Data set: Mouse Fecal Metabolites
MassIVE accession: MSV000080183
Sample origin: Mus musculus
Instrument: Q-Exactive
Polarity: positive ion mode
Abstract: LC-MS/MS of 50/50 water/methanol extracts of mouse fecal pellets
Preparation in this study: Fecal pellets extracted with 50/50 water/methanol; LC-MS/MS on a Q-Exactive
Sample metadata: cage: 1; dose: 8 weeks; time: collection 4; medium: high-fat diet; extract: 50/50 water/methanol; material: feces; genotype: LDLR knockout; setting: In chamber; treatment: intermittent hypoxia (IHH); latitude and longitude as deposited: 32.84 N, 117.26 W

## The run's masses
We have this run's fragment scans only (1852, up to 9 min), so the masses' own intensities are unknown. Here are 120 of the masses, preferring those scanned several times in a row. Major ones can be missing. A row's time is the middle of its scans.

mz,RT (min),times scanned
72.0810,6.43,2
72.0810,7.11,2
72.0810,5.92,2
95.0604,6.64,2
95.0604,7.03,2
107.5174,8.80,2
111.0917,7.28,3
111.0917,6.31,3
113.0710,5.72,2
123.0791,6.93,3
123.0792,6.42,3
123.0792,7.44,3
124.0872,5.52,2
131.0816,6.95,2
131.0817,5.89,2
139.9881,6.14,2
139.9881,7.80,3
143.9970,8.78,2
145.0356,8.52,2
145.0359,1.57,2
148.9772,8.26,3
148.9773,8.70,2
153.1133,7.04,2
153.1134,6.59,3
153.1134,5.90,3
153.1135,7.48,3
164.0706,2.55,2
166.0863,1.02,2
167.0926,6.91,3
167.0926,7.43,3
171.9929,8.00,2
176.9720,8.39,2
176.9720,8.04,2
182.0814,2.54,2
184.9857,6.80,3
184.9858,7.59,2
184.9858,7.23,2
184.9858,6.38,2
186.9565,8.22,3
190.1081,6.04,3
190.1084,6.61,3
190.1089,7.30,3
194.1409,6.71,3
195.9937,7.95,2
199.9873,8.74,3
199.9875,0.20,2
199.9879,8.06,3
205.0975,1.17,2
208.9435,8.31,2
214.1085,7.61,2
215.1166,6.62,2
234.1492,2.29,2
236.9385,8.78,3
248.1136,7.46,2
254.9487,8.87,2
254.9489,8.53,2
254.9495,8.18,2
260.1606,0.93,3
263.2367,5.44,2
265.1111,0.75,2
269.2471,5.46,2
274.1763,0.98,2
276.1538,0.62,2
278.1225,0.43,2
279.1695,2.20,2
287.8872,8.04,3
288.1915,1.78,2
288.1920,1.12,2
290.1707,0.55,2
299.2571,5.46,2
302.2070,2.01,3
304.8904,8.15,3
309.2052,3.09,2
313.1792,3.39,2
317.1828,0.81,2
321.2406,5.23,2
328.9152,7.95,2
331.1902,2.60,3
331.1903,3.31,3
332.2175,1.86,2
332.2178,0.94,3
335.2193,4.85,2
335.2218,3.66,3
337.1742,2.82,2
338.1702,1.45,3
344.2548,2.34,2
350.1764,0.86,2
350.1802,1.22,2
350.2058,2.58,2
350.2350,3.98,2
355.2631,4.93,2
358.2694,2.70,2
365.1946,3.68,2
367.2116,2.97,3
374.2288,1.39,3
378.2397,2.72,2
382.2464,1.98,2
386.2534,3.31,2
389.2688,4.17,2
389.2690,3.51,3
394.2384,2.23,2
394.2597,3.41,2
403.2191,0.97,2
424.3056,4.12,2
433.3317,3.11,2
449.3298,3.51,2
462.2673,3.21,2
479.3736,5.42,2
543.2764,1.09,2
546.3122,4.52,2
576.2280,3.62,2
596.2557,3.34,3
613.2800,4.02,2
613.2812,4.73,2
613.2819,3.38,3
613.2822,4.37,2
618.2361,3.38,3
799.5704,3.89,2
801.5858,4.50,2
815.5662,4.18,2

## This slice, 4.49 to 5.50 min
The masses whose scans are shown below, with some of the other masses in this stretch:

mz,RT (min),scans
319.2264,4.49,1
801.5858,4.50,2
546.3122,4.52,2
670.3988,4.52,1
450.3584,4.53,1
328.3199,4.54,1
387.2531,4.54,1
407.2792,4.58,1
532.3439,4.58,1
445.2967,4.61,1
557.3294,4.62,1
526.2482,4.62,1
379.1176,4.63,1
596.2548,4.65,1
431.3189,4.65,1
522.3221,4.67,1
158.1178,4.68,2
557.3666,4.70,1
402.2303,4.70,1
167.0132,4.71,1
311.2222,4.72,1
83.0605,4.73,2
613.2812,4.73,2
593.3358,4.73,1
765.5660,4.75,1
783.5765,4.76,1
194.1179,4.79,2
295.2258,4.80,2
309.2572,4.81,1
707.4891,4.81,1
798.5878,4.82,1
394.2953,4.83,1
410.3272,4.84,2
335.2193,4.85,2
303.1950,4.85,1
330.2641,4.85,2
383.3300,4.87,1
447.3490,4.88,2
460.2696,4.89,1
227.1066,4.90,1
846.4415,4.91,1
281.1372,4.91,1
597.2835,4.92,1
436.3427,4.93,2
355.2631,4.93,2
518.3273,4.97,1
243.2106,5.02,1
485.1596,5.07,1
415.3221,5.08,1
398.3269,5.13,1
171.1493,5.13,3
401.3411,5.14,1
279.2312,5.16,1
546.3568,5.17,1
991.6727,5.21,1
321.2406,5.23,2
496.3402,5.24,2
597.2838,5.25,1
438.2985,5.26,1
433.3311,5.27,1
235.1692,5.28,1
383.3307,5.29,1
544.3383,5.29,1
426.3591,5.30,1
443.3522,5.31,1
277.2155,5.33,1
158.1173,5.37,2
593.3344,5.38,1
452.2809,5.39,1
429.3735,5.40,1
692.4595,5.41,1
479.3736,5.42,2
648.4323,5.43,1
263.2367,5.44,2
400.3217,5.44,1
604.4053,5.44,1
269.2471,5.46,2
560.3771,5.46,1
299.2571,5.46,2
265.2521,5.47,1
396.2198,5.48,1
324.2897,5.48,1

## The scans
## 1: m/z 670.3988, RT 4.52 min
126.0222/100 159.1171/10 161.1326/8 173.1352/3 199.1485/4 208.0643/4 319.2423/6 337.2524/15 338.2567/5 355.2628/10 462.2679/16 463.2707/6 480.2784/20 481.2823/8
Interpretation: Ion formula probably C35H60NO9S+. (p = 0.72).
Peaks: 126.0222 = C2H8NO3S+; 159.1171 = C12H15+; 161.1326 = C12H17+; 208.0643 = C7H14NO4S+; 319.2423 = C24H31+; 337.2524 = C24H33O+; 355.2628 = C24H35O2+; 480.2784 = C26H42NO5S+ loss of C9H18O4

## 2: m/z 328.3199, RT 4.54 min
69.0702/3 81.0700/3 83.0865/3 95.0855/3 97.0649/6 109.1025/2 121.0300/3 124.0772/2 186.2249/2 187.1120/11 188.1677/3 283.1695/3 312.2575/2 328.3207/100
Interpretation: Low-mass fragments fit 95.0855 C7H11+, 83.0865 C6H11+, 81.0700 C6H9+, 69.0702 C5H9+. No confident formula. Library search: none.

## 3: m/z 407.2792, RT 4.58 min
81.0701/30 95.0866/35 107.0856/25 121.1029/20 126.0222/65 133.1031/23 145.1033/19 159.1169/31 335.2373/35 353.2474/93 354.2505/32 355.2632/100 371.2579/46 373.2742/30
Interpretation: The ion is C24H39O5+. (p = 1.00). Class: Steroids and steroid derivatives.
Peaks: 81.0701 = C6H9+; 95.0866 = C7H11+; 107.0856 = C8H11+; 159.1169 = C12H15+; 335.2373 = C24H31O+; 353.2474 = C24H33O2+ loss of 3 H2O; 371.2579 = C24H35O3+ loss of 2 H2O

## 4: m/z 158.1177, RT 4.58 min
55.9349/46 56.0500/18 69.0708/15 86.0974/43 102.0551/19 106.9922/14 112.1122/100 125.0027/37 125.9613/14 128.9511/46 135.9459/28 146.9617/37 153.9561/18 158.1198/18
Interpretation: Ion C8H16NO2+, likely [M+H]+ of C8H15NO2; structure open. Much of the strong signal is not assigned to this ion.

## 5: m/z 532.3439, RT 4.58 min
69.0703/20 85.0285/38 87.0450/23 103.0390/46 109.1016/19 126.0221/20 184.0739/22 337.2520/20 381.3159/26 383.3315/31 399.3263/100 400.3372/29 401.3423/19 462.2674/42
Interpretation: Low-mass fragments fit 109.1016 C8H13+, 103.0390 C4H7O3+, 87.0450 C4H7O2+, 85.0285 C4H5O2+, 69.0703 C5H9+. No confident formula. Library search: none.

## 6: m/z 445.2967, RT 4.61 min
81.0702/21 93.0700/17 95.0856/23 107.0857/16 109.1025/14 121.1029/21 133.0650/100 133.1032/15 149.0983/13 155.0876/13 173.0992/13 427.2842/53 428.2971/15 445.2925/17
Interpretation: Ion formula probably C27H41O5+. A better scan would help confirm this. (p = 0.76).
Peaks: 81.0702 = C6H9+; 93.0700 = C7H9+; 95.0856 = C7H11+; 107.0857 = C8H11+; 133.0650 = C9H9O+; 427.2842 = C27H39O4+ loss of H2O; 445.2925 = C27H41O5+ precursor

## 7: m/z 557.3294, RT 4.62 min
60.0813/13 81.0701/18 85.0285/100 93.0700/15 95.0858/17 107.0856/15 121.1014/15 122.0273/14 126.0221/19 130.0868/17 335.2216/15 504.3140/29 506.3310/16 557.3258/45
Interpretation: Low-mass fragments fit 130.0868 C6H12NO2+, 121.1014 C9H13+, 107.0856 C8H11+, 95.0858 C7H11+, 93.0700 C7H9+, 85.0285 C4H5O2+, 81.0701 C6H9+, 60.0813 C3H10N+. Possible markers: 85.0285 (the acylcarnitine marker). No confident formula. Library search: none.

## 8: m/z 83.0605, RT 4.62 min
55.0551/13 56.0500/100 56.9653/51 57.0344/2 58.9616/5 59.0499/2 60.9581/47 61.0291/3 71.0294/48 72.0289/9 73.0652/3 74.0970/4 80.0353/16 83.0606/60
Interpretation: The ion is C4H7N2+. A better scan would help confirm this.

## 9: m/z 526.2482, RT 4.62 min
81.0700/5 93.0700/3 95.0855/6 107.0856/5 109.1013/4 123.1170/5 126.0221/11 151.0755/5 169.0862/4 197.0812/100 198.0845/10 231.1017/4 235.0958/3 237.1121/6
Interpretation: Low-mass fragments fit 123.1170 C9H15+, 95.0855 C7H11+. No confident formula. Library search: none.

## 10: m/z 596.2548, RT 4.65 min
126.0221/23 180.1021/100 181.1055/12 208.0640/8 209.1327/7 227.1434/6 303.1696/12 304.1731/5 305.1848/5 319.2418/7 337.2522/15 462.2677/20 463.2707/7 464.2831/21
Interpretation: [M+H]+ of C26H45NO10S2; a weak lead is 3-Sulfocholyltaurine, CC(CCC(=O)NCCS(=O)(=O)O)C1CCC2C3C(O)CC4CC(OS(=O)(=O)O)CCC4(C)C3CC(O)C12C or something close to it. (p = 0.52). Class: Steroids and steroid derivatives.
Ranked candidates for C26H45NO10S2 [M+H]+: 17% 3-Sulfocholyltaurine, CC(CCC(=O)NCCS(=O)(=O)O)C1CCC2C3C(O)CC4CC(OS(=O)(=O)O)CCC4(C)C3CC(O)C12C; 9% CC(CCC(=O)NCCS(=O)(=O)O)C1CCC2C3C(OS(=O)(=O)O)CC4CC(O)CCC4(C)C3CC(O)C12C; 5% CC(CCC(=O)NCCS(=O)(=O)O)C1CCC2C3C(OS(=O)(=O)O)C(O)C4CC(O)CCC4(C)C3CCC12C; 69% other
Peaks: 126.0221 = C2H8NO3S+; 180.1021 = C10H14NO2+; 208.0640 = C7H14NO4S+; 209.1327 = C16H17+; 227.1434 = C16H19O+; 319.2418 = C24H31+; 337.2522 = C24H33O+; 462.2677 = C22H40NO9+ loss of C4H6OS2; 464.2831 = C22H42NO9+ loss of C4H4OS2

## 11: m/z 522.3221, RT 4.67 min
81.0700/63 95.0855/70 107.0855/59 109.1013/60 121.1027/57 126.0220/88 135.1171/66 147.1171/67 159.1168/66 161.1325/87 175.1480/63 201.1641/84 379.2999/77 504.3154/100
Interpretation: The ion is C29H48NO5S+. (p = 0.91). Class: Steroids and steroid derivatives. A better scan would help confirm this.
Peaks: 81.0700 = C6H9+; 95.0855 = C7H11+; 107.0855 = C8H11+; 109.1013 = C8H13+; 126.0220 = C2H8NO3S+; 135.1171 = C10H15+; 147.1171 = C11H15+; 159.1168 = C12H15+; 161.1325 = C12H17+; 175.1480 = C13H19+; 201.1641 = C15H21+; 379.2999 = C27H39O+; 504.3154 = C29H46NO4S+ loss of H2O

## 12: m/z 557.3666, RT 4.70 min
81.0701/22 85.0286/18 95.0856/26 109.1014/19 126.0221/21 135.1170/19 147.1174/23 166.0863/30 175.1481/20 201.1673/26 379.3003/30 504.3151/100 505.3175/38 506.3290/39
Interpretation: Ion C29H53N2O6S+, likely [M+NH4]+ of C29H49NO6S; structure open. (p = 0.80). Class: Steroids and steroid derivatives.
Peaks: 81.0701 = C6H9+; 85.0286 = C4H5O2+; 95.0856 = C7H11+; 109.1014 = C8H13+; 126.0221 = C2H8NO3S+; 135.1170 = C10H15+; 147.1174 = C11H15+; 166.0863 = C9H12NO2+; 175.1481 = C13H19+; 201.1673 = C12H25S+; 504.3151 = C29H46NO4S+ loss of 2 H2O + NH3

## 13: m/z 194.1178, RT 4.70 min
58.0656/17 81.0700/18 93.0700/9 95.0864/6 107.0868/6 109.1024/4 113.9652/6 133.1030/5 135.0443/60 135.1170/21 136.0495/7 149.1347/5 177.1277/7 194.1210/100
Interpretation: Neutral losses: C3H9N to 135.0443. Candidate ion formulas, none certain: C11H16NO2+, score 0.58. Top candidate: [M+H]+ of C11H15NO2. If C11H16NO2+: fragments: 135.1170 C10H15+, 135.0443 C8H7O2+, 95.0864 C7H11+, 93.0700 C7H9+, 81.0700 C6H9+, 58.0656 C3H8N+. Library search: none.

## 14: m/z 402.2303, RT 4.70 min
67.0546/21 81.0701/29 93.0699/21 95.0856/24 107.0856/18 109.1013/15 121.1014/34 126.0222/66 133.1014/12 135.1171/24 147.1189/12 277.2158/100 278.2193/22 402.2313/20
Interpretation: Tentatively the lipid FA 18:3;O amide of taurine (C20H35NO5S, [M+H]+). (p = 0.62).
Peaks: 67.0546 = C5H7+; 81.0701 = C6H9+; 93.0699 = C7H9+; 95.0856 = C7H11+; 107.0856 = C8H11+; 109.1013 = C8H13+; 121.1014 = C9H13+; 126.0222 = C2H8NO3S+; 133.1014 = C10H13+; 135.1171 = C10H15+; 277.2158 = C18H29O2+ loss of C2H7NO3S; 402.2313 = C20H36NO5S+ precursor

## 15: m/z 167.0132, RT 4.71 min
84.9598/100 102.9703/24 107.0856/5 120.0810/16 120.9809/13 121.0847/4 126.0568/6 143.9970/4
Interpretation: Probably not a sample metabolite as such: calcium adduct ion, CaC5H7N2O2+. (p = 0.86)

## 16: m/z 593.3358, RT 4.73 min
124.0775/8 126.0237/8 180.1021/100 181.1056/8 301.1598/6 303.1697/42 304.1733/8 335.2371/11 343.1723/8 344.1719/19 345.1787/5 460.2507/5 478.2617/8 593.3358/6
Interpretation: [M+H]+ of C33H44N4O6; best candidate, uncertain: Urobilinogen, CCC1=C(C)C(Cc2[nH]c(Cc3[nH]c(CC4NC(=O)C(C)=C4CC)c(C)c3CCC(=O)O)c(CCC(=O)O)c2C)NC1=O. (p = 0.61). Class: Tetrapyrroles and derivatives.
Ranked candidates for C33H44N4O6 [M+H]+: 61% Urobilinogen, CCC1=C(C)C(Cc2[nH]c(Cc3[nH]c(CC4NC(=O)C(C)=C4CC)c(C)c3CCC(=O)O)c(CCC(=O)O)c2C)NC1=O; 9% CCC1=C(C)C(Cc2[nH]c(Cc3[nH]c(CC4NC(=O)C(CC)=C4C)c(C)c3CCC(=O)O)c(CCC(=O)O)c2C)NC1=O; 30% other
Peaks: 180.1021 = C10H14NO2+; 301.1598 = C22H21O+; 303.1697 = C17H23N2O3+; 335.2371 = C24H31O+; 344.1719 = C19H24N2O4+•; 345.1787 = C14H25N4O6+; 460.2507 = C29H34NO4+ loss of C4H11N3O2; 593.3358 = C33H45N4O6+ precursor

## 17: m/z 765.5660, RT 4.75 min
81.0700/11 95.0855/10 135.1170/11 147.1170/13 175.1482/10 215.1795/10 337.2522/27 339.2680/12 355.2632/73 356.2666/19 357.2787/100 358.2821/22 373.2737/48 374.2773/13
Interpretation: [M+H]+ of C48H76O7; a weak lead is CC(CCC(=O)OC1CCC2(C)C(C1)CC(O)C1C2CCC2(C)C(C(C)CCC(=O)O)CCC12)C1CCC2C3C(=O)CC4CC(O)CCC4(C)C3CCC12C or something close to it. (p = 0.51). Class: Steroids and steroid derivatives. A better scan would help confirm this.
Ranked candidates: 22% CC(CCC(=O)OC1CCC2(C)C(C1)CC(O)C1C2CCC2(C)C(C(C)CCC(=O)O)CCC12)C1CCC2C3C(=O)CC4CC(O)CCC4(C)C3CCC12C as [M+H]+; 7% CC(CCC(=O)O)C1CCC2C3C(O)CC4CC(OC(=O)CCC(C)C5CCC6C7C(O)CC8CC(O)CCC8(C)C7CC(O)C56C)CCC4(C)C3CCC12C as [M+H-H2O]+; 4% CC(CCC(=O)OC1CCC2(C)C(CCC3C2CC(O)C2(C)C(C(C)CCC(=O)O)CCC32)C1)C1CCC2C3CCC4CC(O)CCC4(C)C3CC(=O)C12C as [M+H]+; 67% other
Peaks: 81.0700 = C6H9+; 95.0855 = C7H11+; 135.1170 = C10H15+; 147.1170 = C11H15+; 175.1482 = C13H19+; 215.1795 = C16H23+; 337.2522 = C24H33O+; 339.2680 = C24H35O+; 355.2632 = C24H35O2+; 357.2787 = C24H37O2+; 373.2737 = C24H37O3+

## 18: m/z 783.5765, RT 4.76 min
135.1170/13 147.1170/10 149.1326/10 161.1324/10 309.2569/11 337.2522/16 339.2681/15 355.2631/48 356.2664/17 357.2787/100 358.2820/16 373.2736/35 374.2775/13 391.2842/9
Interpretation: [M+H]+ of C48H78O8; a weak lead is CC(CCC(=O)O)C1CCC2C3C(O)CC4CC(OC(=O)CCC(C)C5CCC6C7C(O)CC8CC(O)CCC8(C)C7CC(O)C56C)CCC4(C)C3CCC12C or something close to it. (p = 0.51).
Ranked candidates for C48H78O8 [M+H]+: 38% CC(CCC(=O)O)C1CCC2C3C(O)CC4CC(OC(=O)CCC(C)C5CCC6C7C(O)CC8CC(O)CCC8(C)C7CC(O)C56C)CCC4(C)C3CCC12C; 10% CC(CCC(=O)OC1CCC2(C)C(C1)CC(O)C1C2CC(O)C2(C)C(C(C)CCC(=O)O)CCC12)C1CCC2C3CCC4CC(O)CCC4(C)C3CC(O)C12C; 7% CC(CCC(=O)OC1CCC2(C)C(C1)CC(O)C1C2CC(O)C2(C)C(C(C)CCC(=O)O)CCC12)C1CCC2C3C(O)CC4CC(O)CCC4(C)C3CCC12C; 45% other
Peaks: 135.1170 = C10H15+; 147.1170 = C11H15+; 149.1326 = C11H17+; 161.1324 = C12H17+; 309.2569 = C23H33+; 337.2522 = C24H33O+; 339.2681 = C24H35O+; 355.2631 = C24H35O2+; 357.2787 = C24H37O2+; 373.2736 = C24H37O3+; 391.2842 = C24H39O4+

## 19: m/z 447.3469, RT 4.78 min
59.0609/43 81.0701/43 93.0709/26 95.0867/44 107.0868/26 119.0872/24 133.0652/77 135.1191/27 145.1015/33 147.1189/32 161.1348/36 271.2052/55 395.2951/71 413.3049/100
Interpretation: Ion formula probably C28H47O4+. A better scan would help confirm this. (p = 0.83).
Ranked candidates for C28H46O4 [M+H]+: 23% C=C(CCC(C)C1CCC2C3CC(=O)C4(O)CC(O)CC(O)C4(C)C3CCC12C)C(C)C; 5% C=C1C(=CC=C2CCCC3(C)C2CCC3C(C)COCCCC(C)(C)O)CC(O)CC1O; 72% other
Peaks: 81.0701 = C6H9+; 93.0709 = C7H9+; 95.0867 = C7H11+; 133.0652 = C9H9O+; 145.1015 = C11H13+; 271.2052 = C19H27O+ loss of C9H20O3; 395.2951 = C27H39O2+; 413.3049 = C27H41O3+

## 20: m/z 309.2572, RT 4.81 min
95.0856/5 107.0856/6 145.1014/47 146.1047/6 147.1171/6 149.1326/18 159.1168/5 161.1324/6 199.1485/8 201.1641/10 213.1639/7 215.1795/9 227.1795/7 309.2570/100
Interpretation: Ion formula probably C23H33+. Possibly formed in the source. (p = 0.88).
Peaks: 95.0856 = C7H11+; 107.0856 = C8H11+; 145.1014 = C11H13+ loss of C12H20; 147.1171 = C11H15+ loss of C12H18; 149.1326 = C11H17+ loss of C12H16; 159.1168 = C12H15+ loss of C11H18; 161.1324 = C12H17+ loss of C11H16; 199.1485 = C15H19+ loss of C8H14; 201.1641 = C15H21+ loss of C8H12; 213.1639 = C16H21+ loss of C7H12; 215.1795 = C16H23+ loss of C7H10; 227.1795 = C17H23+ loss of C6H10; 309.2570 = C23H33+ precursor

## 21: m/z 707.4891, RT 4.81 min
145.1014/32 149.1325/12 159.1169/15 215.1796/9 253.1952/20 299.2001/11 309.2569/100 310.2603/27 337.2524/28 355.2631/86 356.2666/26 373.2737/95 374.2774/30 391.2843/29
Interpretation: Low-mass fragments fit 159.1169 C12H15+, 149.1325 C11H17+, 145.1014 C11H13+. No confident formula. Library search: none.

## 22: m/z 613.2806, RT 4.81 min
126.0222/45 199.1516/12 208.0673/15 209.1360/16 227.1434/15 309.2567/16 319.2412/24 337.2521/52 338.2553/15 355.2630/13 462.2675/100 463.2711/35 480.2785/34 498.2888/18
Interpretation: Elutes with scan 10, and together they fit one molecule, C26H45NO10S2, as [M+H]+ there and [M+NH4]+ here. [M+NH4]+ of C26H45NO10S2; a weak lead is 3-Sulfocholyltaurine, CC(CCC(=O)NCCS(=O)(=O)O)C1CCC2C3C(O)CC4CC(OS(=O)(=O)O)CCC4(C)C3CC(O)C12C or something close to it. (p = 0.52). Class: Steroids and steroid derivatives.
Ranked candidates for C26H45NO10S2 [M+NH4]+: 28% 3-Sulfocholyltaurine, CC(CCC(=O)NCCS(=O)(=O)O)C1CCC2C3C(O)CC4CC(OS(=O)(=O)O)CCC4(C)C3CC(O)C12C; 14% CC(CCC(=O)NCCS(=O)(=O)O)C1CCC2C3C(OS(=O)(=O)O)CC4CC(O)CCC4(C)C3CC(O)C12C; 3% CC(CCC(=O)NCCS(=O)(=O)O)C1CCC2C3C(O)CC4CC(O)CCC4(C)C3CC(OS(=O)(=O)O)C12C (in silico); 55% other
Peaks: 126.0222 = C2H8NO3S+; 199.1516 = C12H23S+; 208.0673 = C10H12N2OS+•; 209.1360 = C13H21S+; 227.1434 = C16H19O+; 309.2567 = C23H33+; 355.2630 = C24H35O2+; 462.2675 = C22H40NO9+ loss of C4H9NOS2

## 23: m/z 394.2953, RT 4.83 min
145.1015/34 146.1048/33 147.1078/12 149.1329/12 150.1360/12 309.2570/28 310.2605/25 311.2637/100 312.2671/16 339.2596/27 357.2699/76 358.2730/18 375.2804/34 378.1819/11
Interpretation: The ion is C23H40NO4+. A better scan would help confirm this.

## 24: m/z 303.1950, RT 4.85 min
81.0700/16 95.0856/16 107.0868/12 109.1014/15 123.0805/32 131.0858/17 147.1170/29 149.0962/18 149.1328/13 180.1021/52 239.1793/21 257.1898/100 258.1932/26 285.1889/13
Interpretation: Neutral losses: CH2O2 to 257.1898, CH2O2 + H2O to 239.1793. Low-mass fragments fit 149.1328 C11H17+, 147.1170 C11H15+, 131.0858 C10H11+, 109.1014 C8H13+, 95.0856 C7H11+, 81.0700 C6H9+. No confident formula. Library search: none.

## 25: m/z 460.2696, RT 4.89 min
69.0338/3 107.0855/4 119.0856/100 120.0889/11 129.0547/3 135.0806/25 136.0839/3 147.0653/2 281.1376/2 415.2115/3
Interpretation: Low-mass fragments fit 119.0856 C9H11+. No confident formula. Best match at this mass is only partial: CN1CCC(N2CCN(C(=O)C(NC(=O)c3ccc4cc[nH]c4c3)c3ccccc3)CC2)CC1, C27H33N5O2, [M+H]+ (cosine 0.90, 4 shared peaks).

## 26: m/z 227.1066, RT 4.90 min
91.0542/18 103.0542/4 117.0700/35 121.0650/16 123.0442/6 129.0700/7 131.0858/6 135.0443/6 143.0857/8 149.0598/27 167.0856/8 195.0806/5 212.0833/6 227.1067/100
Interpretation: [M+H]+ of C15H14O2; best candidate, uncertain: Pinosylvin methyl ether, COc1cc(O)cc(C=Cc2ccccc2)c1. (p = 0.65). Class: Stilbenes.
Ranked candidates for C15H14O2 [M+H]+: 65% Pinosylvin methyl ether, COc1cc(O)cc(C=Cc2ccccc2)c1; 4% C=C1C(OC)=CC(=O)C1C=Cc1ccccc1; 3% 5-methoxy-2-[(E)-2-phenylethenyl]phenol, COc1ccc(C=Cc2ccccc2)c(O)c1; 28% other
Peaks: 91.0542 = C7H7+ loss of C8H8O2; 103.0542 = C8H7+ loss of C7H8O2; 117.0700 = C9H9+ loss of C6H6O2; 121.0650 = C8H9O+ loss of C7H6O; 123.0442 = C7H7O2+ loss of C8H8; 129.0700 = C10H9+ loss of C5H6O2; 131.0858 = C10H11+ loss of C5H4O2; 135.0443 = C8H7O2+ loss of C7H8; 143.0857 = C11H11+ loss of C4H4O2; 149.0598 = C9H9O2+ loss of C6H6; 167.0856 = C13H11+ loss of C2H4O2; 195.0806 = C14H11O+ loss of CH4O; 212.0833 = C14H12O2+•; 227.1067 = C15H15O2+ precursor

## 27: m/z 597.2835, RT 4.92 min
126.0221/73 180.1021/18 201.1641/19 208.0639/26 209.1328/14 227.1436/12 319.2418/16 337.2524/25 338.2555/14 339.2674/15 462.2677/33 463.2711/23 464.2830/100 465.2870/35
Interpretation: [M+NH4]+ of C26H45NO9S2; a weak lead is Taurochenodeoxycholic acid 3-sulfate, CC(CCC(=O)NCCS(=O)(=O)O)C1CCC2C3C(O)CC4CC(OS(=O)(=O)O)CCC4(C)C3CCC12C or something close to it. (p = 0.58).
Ranked candidates for C26H45NO9S2 [M+NH4]+: 18% Taurochenodeoxycholic acid 3-sulfate, CC(CCC(=O)NCCS(=O)(=O)O)C1CCC2C3C(O)CC4CC(OS(=O)(=O)O)CCC4(C)C3CCC12C; 4% Taurochenodeoxycholic acid 7-sulfate, CC(CCC(=O)NCCS(=O)(=O)O)C1CCC2C3C(OS(=O)(=O)O)CC4CC(O)CCC4(C)C3CCC12C; 78% other
Peaks: 126.0221 = C2H8NO3S+; 180.1021 = C10H14NO2+; 201.1641 = C15H21+; 208.0639 = C7H14NO4S+; 227.1436 = C16H19O+; 338.2555 = C16H36NO6+; 339.2674 = C24H35O+; 462.2677 = C22H40NO9+ loss of C4H9NS2; 463.2711 = C23H43O7S+ loss of C3H6N2O2S; 464.2830 = C22H42NO9+ loss of C4H7NS2

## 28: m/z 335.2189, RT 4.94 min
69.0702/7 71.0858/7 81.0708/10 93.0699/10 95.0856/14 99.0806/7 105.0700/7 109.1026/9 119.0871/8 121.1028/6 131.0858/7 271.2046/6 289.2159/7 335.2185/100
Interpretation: Ion formula probably C18H32NaO4+. (p = 0.54).
Peaks: 69.0702 = C5H9+; 71.0858 = C5H11+; 81.0708 = C6H9+; 93.0699 = C7H9+; 95.0856 = C7H11+; 99.0806 = C6H11O+; 105.0700 = C8H9+; 131.0858 = C10H11+; 271.2046 = C17H28NaO+ loss of CH2O2 + H2O; 289.2159 = C17H30NaO2+ loss of CH2O2; 335.2185 = C18H32NaO4+ precursor

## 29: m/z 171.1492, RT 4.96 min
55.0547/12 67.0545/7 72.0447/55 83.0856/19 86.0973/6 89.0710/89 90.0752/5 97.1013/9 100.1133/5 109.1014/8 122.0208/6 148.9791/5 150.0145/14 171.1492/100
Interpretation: [M+H]+ of C9H18N2O; best candidate, uncertain: 3-Cyclohexyl-1,1-dimethylurea, CN(C)C(=O)NC1CCCCC1. (p = 0.62).
Ranked candidates for C9H18N2O [M+H]+: 62% 3-Cyclohexyl-1,1-dimethylurea, CN(C)C(=O)NC1CCCCC1; 38% other
Peaks: 55.0547 = C4H7+ loss of C5H12N2O; 67.0545 = C5H7+ loss of C4H12N2O; 72.0447 = C3H6NO+ loss of C6H13N; 83.0856 = C6H11+ loss of C3H8N2O; 86.0973 = C5H12N+ loss of C4H7NO; 89.0710 = C3H9N2O+ loss of C6H10; 97.1013 = C7H13+ loss of C2H6N2O; 109.1014 = C8H13+ loss of CH6N2O; 171.1492 = C9H19N2O+ precursor

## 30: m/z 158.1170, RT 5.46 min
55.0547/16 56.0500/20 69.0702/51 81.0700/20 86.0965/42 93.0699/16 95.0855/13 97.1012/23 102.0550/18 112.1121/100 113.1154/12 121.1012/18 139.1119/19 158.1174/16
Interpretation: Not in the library, but it fragments like 4S-Hydroxy-2E-nonenal (CCCCCC(O)C=CC=O) offset by +0.9952 = +N -CH. So [M+H]+ of C8H15NO2. The formula is firmer than the structure.
Peaks: 55.0547 = C4H7+ loss of C4H9NO2; 56.0500 = C3H6N+ loss of C5H10O2; 69.0702 = C5H9+ loss of C3H7NO2; 81.0700 = C6H9+ loss of C2H7NO2; 86.0965 = C5H12N+ loss of C3H4O2; 93.0699 = C7H9+; 95.0855 = C7H11+ loss of CH5NO2; 97.1012 = C7H13+ loss of CH3NO2; 102.0550 = C4H8NO2+ loss of C4H8; 112.1121 = C7H14N+ loss of CH2O2; 158.1174 = C8H16NO2+ precursor

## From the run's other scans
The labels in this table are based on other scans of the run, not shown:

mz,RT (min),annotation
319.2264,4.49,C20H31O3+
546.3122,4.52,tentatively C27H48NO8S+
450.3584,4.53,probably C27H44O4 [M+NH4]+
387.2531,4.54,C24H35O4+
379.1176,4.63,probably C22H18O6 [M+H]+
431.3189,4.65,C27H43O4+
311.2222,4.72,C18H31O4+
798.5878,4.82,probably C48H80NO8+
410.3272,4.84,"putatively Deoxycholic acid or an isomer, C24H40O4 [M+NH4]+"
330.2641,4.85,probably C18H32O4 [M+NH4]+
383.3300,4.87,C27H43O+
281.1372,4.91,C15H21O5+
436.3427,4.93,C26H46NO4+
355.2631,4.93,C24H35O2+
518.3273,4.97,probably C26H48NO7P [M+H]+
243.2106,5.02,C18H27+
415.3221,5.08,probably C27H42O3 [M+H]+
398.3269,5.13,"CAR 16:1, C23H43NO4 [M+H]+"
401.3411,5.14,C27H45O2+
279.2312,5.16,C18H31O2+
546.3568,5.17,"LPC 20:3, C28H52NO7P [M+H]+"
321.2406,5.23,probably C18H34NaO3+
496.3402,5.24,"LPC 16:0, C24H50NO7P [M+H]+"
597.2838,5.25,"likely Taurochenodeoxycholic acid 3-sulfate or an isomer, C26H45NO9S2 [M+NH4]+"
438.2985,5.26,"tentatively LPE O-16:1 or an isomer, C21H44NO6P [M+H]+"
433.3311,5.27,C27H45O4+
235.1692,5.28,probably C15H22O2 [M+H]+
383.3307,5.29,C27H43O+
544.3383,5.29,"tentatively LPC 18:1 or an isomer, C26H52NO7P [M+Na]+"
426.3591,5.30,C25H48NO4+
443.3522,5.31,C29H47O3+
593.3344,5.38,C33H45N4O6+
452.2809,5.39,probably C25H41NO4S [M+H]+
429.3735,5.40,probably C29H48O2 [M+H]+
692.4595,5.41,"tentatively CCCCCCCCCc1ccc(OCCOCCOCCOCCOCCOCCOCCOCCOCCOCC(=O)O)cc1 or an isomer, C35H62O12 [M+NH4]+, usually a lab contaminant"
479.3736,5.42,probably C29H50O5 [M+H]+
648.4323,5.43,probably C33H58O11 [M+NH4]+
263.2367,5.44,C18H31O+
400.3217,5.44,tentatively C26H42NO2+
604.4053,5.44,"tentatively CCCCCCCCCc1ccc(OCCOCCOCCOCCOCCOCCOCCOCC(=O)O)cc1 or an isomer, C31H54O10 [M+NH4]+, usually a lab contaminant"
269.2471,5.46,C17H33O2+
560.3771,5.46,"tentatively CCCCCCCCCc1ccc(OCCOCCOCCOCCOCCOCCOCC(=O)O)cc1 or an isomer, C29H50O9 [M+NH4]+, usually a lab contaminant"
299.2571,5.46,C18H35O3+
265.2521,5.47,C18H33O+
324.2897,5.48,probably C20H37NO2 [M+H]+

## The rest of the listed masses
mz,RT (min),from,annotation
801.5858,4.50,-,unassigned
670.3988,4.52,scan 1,tentatively C35H60NO9S+
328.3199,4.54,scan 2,unassigned
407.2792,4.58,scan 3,C24H39O5+
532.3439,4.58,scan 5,unassigned
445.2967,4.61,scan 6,tentatively C27H41O5+
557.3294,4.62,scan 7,unassigned
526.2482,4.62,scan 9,unassigned
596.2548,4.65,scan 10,"tentatively 3-Sulfocholyltaurine or an isomer, C26H45NO10S2 [M+H]+"
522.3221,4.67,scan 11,probably C29H48NO5S+
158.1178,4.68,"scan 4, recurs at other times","probably C8H15NO2 [M+H]+ (the spectrum may be mixed) (perhaps background, or a peak's tail)"
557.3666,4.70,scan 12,probably C29H49NO6S [M+NH4]+
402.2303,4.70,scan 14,"tentatively FA 18:3;O amide of taurine, C20H35NO5S [M+H]+"
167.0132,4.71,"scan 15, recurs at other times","probably a calcium adduct ion (perhaps background, or a peak's tail)"
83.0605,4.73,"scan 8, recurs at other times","probably C4H7N2+ (perhaps background, or a peak's tail)"
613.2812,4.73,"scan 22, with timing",probably [M+NH4]+ of the molecule that gives 596.2548 (tentatively 3-Sulfocholyltaurine or an isomer)
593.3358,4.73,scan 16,"tentatively Urobilinogen, C33H44N4O6 [M+H]+"
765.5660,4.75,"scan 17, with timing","tentatively CC(CCC(=O)OC1CCC2(C)C(C1)CC(O)C1C2CCC2(C)C(C(C)CCC(=O)O)CCC12)C1CCC2C3C(=O)CC4CC(O)CCC4(C)C3CCC12C or an isomer, C48H76O7 [M+H]+, though it may just be [M+H-H2O]+ of the molecule that gives 783.5765 (C48H78O8)"
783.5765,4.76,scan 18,"tentatively CC(CCC(=O)O)C1CCC2C3C(O)CC4CC(OC(=O)CCC(C)C5CCC6C7C(O)CC8CC(O)CCC8(C)C7CC(O)C56C)CCC4(C)C3CCC12C or an isomer, C48H78O8 [M+H]+"
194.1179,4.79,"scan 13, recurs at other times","unassigned (perhaps background, or a peak's tail)"
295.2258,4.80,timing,probably [M+H-H2O]+ of the molecule that gives 330.2641 (C18H32O4)
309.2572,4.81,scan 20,tentatively C23H33+
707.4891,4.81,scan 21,unassigned
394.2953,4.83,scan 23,probably C23H40NO4+
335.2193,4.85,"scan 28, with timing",probably [M+Na]+ of the molecule that gives 330.2641 (C18H32O4)
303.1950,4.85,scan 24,unassigned
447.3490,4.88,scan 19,tentatively C28H47O4+
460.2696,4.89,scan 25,unassigned
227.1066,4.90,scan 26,"tentatively Pinosylvin methyl ether, C15H14O2 [M+H]+"
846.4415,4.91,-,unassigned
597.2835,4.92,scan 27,"tentatively Taurochenodeoxycholic acid 3-sulfate or an isomer, C26H45NO9S2 [M+NH4]+"
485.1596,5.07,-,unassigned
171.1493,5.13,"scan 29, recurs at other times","tentatively 3-Cyclohexyl-1,1-dimethylurea, C9H18N2O [M+H]+ (perhaps background, or a peak's tail)"
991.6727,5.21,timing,probably [2M+H]+ of the molecule that gives 496.3402 (LPC 16:0)
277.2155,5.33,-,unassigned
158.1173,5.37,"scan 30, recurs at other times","probably C8H15NO2 [M+H]+ (perhaps background, or a peak's tail)"
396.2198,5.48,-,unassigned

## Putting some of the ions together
- At 4.65 min, 2 masses probably come from one molecule, tentatively 3-Sulfocholyltaurine or an isomer (C26H45NO10S2): 596.2548 [M+H]+ and 613.2812 [M+NH4]+.
- At 4.85 min, 3 masses probably come from one molecule, C18H32O4: 330.2641 [M+NH4]+, 335.2193 [M+Na]+ and 295.2258 [M+H-H2O]+.
- At 5.24 min, 2 masses probably come from one molecule, LPC 16:0 (C24H50NO7P): 496.3402 [M+H]+ and 991.6727 [2M+H]+.